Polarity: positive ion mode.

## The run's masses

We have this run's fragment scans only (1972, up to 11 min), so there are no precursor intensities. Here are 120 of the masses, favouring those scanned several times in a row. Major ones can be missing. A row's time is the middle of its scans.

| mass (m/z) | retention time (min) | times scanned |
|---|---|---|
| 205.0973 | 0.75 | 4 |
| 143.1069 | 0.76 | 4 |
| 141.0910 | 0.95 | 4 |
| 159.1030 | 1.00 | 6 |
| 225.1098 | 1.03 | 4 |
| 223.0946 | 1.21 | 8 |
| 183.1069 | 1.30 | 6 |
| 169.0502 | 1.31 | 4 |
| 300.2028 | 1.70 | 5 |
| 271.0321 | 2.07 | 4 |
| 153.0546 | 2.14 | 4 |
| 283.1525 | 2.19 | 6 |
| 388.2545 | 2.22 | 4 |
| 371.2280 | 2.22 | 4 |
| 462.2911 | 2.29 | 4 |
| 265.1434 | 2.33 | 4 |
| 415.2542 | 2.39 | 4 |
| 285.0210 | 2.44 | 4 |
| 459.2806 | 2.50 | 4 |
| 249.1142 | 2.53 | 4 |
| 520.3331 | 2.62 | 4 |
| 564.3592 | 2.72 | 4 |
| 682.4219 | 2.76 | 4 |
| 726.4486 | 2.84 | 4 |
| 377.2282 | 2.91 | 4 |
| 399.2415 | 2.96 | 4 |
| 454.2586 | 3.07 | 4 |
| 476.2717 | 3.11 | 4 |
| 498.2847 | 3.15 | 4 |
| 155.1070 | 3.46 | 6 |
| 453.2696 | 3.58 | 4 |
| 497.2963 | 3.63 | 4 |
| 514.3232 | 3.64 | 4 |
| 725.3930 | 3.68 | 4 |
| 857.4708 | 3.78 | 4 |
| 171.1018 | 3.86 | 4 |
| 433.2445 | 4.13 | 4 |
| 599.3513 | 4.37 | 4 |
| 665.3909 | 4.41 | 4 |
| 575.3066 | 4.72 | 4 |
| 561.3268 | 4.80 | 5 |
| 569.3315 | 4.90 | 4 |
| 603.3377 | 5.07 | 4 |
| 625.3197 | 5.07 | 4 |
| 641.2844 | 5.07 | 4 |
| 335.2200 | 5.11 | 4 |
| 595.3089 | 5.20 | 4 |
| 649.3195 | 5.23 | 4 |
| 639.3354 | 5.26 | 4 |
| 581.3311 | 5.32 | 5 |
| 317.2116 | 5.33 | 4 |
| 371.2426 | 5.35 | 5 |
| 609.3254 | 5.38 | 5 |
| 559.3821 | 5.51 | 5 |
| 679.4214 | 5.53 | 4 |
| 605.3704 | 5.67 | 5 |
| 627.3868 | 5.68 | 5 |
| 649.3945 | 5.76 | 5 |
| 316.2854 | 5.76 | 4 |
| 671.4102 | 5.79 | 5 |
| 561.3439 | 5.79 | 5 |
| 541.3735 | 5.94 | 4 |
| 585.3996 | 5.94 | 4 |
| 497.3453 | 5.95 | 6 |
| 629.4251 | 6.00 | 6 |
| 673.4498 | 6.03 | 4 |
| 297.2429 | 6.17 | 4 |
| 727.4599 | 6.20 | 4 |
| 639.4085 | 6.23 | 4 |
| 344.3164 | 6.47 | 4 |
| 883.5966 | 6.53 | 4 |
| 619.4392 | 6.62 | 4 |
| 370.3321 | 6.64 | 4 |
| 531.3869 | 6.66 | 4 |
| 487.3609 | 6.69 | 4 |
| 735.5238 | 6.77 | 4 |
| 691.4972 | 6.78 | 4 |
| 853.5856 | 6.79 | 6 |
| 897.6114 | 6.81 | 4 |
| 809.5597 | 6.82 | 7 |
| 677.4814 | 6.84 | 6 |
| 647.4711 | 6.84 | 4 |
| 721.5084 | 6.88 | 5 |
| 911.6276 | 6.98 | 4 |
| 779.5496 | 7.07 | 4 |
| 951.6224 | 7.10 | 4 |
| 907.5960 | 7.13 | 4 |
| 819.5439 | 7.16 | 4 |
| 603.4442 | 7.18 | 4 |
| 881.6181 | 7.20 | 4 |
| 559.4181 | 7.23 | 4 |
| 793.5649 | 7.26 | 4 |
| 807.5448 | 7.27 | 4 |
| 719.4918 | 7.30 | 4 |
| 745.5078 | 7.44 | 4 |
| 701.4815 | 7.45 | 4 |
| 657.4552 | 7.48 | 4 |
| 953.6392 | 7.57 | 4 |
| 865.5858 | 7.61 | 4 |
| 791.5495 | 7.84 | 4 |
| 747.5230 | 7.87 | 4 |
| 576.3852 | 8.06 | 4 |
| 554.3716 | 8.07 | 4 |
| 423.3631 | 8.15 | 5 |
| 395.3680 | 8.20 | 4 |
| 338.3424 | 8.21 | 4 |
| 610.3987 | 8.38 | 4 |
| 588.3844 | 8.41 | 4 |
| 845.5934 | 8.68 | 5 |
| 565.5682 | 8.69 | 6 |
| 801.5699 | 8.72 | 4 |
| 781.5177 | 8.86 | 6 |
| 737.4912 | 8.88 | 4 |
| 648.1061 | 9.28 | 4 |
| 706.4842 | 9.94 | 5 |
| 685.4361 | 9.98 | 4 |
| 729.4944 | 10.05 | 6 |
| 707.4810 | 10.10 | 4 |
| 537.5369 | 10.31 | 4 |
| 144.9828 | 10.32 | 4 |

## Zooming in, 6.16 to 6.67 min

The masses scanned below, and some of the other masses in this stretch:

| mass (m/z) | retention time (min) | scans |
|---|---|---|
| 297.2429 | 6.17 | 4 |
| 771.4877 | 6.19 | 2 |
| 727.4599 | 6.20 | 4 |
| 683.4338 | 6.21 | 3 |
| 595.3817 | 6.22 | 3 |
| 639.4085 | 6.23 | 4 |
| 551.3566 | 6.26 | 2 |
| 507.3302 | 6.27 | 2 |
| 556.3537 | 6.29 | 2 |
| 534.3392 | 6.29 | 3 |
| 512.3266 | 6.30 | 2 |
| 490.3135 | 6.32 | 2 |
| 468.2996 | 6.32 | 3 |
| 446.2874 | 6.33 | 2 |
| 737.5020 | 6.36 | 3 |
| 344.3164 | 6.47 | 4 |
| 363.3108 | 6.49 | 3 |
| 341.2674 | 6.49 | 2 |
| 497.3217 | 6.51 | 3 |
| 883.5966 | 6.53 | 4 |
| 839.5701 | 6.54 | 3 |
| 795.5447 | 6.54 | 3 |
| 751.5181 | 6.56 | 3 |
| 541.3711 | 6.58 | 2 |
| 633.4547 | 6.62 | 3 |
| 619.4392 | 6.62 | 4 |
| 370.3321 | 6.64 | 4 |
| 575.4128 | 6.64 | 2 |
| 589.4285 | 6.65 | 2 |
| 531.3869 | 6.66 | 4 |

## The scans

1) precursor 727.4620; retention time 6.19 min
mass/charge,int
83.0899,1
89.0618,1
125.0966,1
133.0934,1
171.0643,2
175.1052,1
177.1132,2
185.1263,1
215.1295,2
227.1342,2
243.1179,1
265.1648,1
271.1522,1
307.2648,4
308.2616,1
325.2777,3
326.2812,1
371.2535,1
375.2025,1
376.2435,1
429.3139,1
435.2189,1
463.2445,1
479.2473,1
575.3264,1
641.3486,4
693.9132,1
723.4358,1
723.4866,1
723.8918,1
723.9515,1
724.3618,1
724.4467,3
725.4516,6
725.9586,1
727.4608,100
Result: Ion formula probably C39H67O12+. A better scan would help confirm this.

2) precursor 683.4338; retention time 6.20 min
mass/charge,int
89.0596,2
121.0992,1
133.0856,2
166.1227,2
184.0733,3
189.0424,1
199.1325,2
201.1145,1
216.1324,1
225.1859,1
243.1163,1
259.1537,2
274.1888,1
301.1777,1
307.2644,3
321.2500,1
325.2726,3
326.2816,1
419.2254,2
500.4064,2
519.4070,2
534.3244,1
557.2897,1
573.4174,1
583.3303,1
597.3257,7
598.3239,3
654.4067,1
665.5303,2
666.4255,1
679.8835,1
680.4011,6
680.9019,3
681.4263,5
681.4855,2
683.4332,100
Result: Fragments with one fitting formula: 166.1227 C10H16NO+, 89.0596 C4H9O2+. Commonly read as 89.0596 (polyethylene glycol unit), though other structures fit.

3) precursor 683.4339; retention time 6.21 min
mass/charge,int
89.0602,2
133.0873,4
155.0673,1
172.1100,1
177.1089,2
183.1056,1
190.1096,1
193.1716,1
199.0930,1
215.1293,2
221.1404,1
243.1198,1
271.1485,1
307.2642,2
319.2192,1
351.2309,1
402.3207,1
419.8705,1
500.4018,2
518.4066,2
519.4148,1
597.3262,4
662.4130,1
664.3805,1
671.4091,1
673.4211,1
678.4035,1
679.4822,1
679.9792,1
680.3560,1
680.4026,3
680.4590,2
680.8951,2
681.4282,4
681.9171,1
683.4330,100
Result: Ion formula probably C37H63O11+. A better scan would help confirm this.

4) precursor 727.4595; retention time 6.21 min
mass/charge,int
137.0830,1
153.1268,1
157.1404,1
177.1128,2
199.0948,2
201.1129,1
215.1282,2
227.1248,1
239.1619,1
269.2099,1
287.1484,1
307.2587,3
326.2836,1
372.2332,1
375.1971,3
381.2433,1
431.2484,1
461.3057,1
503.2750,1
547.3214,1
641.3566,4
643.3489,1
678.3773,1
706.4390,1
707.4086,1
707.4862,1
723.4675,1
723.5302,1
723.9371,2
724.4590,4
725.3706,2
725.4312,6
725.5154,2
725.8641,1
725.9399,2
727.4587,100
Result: Ion formula probably C39H67O12+. A better scan would help confirm this.

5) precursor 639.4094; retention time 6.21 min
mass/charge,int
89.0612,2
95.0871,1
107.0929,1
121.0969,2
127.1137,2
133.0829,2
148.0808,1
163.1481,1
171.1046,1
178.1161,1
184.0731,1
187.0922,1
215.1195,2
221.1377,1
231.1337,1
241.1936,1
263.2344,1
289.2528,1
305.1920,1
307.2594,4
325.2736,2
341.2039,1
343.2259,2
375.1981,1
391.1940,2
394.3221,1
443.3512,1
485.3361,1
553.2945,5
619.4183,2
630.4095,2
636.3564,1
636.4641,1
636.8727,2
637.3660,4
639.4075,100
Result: Ion formula probably C35H59O10+. A better scan would help confirm this.

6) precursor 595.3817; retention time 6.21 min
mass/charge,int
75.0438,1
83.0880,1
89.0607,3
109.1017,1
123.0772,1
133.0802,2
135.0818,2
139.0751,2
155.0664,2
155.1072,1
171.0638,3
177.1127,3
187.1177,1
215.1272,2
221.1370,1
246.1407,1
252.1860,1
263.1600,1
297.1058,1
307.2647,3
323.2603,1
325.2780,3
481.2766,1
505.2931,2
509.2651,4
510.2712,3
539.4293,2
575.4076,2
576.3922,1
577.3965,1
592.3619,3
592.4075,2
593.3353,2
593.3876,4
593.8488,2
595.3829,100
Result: Ion formula probably C33H55O9+. A better scan would help confirm this.

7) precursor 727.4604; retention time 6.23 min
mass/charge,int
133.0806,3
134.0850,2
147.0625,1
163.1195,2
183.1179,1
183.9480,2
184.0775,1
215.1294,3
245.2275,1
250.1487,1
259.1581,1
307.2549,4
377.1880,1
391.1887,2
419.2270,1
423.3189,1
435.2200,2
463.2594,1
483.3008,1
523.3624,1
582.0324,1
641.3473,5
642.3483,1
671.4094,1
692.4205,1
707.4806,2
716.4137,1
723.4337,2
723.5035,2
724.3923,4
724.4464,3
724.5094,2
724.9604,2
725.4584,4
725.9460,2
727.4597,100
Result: Ion formula probably C39H67O12+. A better scan would help confirm this.

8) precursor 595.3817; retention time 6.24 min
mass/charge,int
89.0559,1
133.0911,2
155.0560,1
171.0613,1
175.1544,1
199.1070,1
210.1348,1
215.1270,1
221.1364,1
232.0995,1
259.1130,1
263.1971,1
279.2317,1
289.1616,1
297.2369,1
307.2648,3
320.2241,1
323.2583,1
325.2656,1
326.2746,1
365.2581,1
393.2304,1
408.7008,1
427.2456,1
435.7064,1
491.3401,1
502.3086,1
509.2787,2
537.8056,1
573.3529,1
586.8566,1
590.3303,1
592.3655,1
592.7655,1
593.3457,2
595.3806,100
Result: Ion formula probably C33H55O9+. A better scan would help confirm this.

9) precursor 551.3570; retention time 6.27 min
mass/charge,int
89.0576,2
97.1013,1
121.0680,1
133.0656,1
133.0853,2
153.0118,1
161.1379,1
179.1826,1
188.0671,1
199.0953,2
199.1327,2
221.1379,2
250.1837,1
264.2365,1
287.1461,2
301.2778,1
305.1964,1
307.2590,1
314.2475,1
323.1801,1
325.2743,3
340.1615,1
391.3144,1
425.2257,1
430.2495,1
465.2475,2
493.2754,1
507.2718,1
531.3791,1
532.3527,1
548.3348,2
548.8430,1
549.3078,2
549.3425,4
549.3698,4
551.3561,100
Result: Ion formula probably C29H52NaO8+. This ion alone may not settle the call.

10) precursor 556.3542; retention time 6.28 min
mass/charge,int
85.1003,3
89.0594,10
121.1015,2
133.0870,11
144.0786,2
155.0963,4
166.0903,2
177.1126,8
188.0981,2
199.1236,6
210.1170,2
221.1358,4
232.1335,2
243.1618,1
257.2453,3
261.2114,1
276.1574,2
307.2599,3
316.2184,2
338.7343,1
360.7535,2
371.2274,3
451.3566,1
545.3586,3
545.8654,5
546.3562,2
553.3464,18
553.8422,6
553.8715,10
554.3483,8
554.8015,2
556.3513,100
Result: Fragments with one fitting formula: 121.1015 C9H13+, 89.0594 C4H9O2+, 85.1003 C6H13+. Commonly read as 89.0594 (polyethylene glycol unit), though other structures fit.

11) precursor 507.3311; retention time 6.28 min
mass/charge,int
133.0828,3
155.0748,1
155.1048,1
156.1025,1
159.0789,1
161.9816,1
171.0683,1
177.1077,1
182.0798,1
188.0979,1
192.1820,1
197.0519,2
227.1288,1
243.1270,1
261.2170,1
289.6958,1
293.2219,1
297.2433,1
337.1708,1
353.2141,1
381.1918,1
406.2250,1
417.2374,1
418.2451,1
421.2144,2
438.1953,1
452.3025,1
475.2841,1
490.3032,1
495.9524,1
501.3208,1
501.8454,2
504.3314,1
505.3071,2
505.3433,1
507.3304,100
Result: Ion formula probably C29H47O7+. A better scan would help confirm this.

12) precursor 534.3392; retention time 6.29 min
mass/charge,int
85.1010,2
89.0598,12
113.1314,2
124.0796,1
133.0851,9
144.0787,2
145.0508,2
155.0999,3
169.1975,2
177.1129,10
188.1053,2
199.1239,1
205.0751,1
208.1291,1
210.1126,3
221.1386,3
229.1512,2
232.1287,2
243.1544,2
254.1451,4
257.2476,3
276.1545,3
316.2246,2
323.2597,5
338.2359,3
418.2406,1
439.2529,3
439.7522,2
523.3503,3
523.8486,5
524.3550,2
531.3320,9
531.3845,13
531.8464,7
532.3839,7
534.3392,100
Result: Fragments with one fitting formula: 145.0508 C7H5N4+, 89.0598 C4H9O2+, 85.1010 C6H13+. Commonly read as 89.0598 (polyethylene glycol unit), though other structures fit.

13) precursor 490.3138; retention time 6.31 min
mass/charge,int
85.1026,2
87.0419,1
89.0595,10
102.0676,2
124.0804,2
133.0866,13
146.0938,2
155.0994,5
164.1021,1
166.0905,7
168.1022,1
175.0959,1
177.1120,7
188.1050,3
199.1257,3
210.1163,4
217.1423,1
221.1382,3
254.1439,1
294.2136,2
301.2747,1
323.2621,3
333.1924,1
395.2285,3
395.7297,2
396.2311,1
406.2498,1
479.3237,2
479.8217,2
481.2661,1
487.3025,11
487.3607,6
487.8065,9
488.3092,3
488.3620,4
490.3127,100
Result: Fragments with one fitting formula: 168.1022 C9H14NO2+, 89.0595 C4H9O2+. Commonly read as 89.0595 (polyethylene glycol unit), though other structures fit.

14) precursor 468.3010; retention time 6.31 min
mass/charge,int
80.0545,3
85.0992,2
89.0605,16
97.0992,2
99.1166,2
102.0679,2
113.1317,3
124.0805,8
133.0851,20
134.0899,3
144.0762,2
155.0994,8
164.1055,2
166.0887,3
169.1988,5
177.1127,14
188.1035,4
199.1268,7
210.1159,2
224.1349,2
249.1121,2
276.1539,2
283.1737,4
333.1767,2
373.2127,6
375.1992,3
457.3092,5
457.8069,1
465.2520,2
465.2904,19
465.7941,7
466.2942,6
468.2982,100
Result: Fragments with one fitting formula: 144.0762 C5H10N3O2+, 113.1317 C8H17+, 99.1166 C7H15+.

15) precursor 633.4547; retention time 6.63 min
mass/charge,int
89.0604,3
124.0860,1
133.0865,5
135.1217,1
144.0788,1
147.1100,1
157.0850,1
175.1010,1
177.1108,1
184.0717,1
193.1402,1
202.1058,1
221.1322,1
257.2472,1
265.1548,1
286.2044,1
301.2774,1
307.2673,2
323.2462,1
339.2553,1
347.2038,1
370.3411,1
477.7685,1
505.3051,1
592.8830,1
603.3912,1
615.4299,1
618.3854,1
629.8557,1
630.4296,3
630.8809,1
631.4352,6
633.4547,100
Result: Ion formula probably C32H66NaO10+.

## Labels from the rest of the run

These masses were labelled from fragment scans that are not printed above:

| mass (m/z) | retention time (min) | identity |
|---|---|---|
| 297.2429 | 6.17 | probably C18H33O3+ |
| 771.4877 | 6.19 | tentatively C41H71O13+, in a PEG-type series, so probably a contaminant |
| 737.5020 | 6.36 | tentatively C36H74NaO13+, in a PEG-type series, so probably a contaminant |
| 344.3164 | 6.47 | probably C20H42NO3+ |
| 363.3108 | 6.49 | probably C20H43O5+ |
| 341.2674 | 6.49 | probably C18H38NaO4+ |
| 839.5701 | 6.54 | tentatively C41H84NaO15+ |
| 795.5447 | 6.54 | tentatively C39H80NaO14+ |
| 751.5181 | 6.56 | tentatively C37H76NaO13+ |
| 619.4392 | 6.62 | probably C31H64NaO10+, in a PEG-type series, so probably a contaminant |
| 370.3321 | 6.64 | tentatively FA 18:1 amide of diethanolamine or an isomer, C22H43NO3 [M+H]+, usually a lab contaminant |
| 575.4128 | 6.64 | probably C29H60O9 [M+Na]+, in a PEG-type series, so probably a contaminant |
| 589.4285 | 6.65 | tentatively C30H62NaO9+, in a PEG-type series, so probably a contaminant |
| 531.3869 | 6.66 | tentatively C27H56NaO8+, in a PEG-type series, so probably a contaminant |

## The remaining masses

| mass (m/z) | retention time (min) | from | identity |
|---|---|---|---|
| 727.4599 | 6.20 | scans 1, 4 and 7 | tentatively C39H67O12+, in a PEG-type series, so probably a contaminant |
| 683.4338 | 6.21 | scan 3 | tentatively C37H63O11+, in a PEG-type series, so probably a contaminant |
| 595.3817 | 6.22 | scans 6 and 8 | tentatively C33H55O9+, in a PEG-type series, so probably a contaminant |
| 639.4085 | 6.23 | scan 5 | tentatively C35H59O10+, in a PEG-type series, so probably a contaminant |
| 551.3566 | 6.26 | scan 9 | tentatively C29H52NaO8+, in a PEG-type series, so probably a contaminant |
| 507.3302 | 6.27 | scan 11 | tentatively C29H47O7+, in a PEG-type series, so probably a contaminant |
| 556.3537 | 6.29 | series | likely an ethoxylated polymer, in a series with steps of C2H4O |
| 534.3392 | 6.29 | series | likely an ethoxylated polymer, in a series with steps of C2H4O |
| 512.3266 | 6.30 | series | likely an ethoxylated polymer, in a series with steps of C2H4O |
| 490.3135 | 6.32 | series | likely an ethoxylated polymer, in a series with steps of C2H4O |
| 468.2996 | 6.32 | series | likely an ethoxylated polymer, in a series with steps of C2H4O |
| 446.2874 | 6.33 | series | likely an ethoxylated polymer, in a series with steps of C2H4O |
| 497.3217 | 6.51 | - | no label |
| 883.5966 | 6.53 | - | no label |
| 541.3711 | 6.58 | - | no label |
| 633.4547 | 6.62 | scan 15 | tentatively C32H66NaO10+, in a PEG-type series, so probably a contaminant |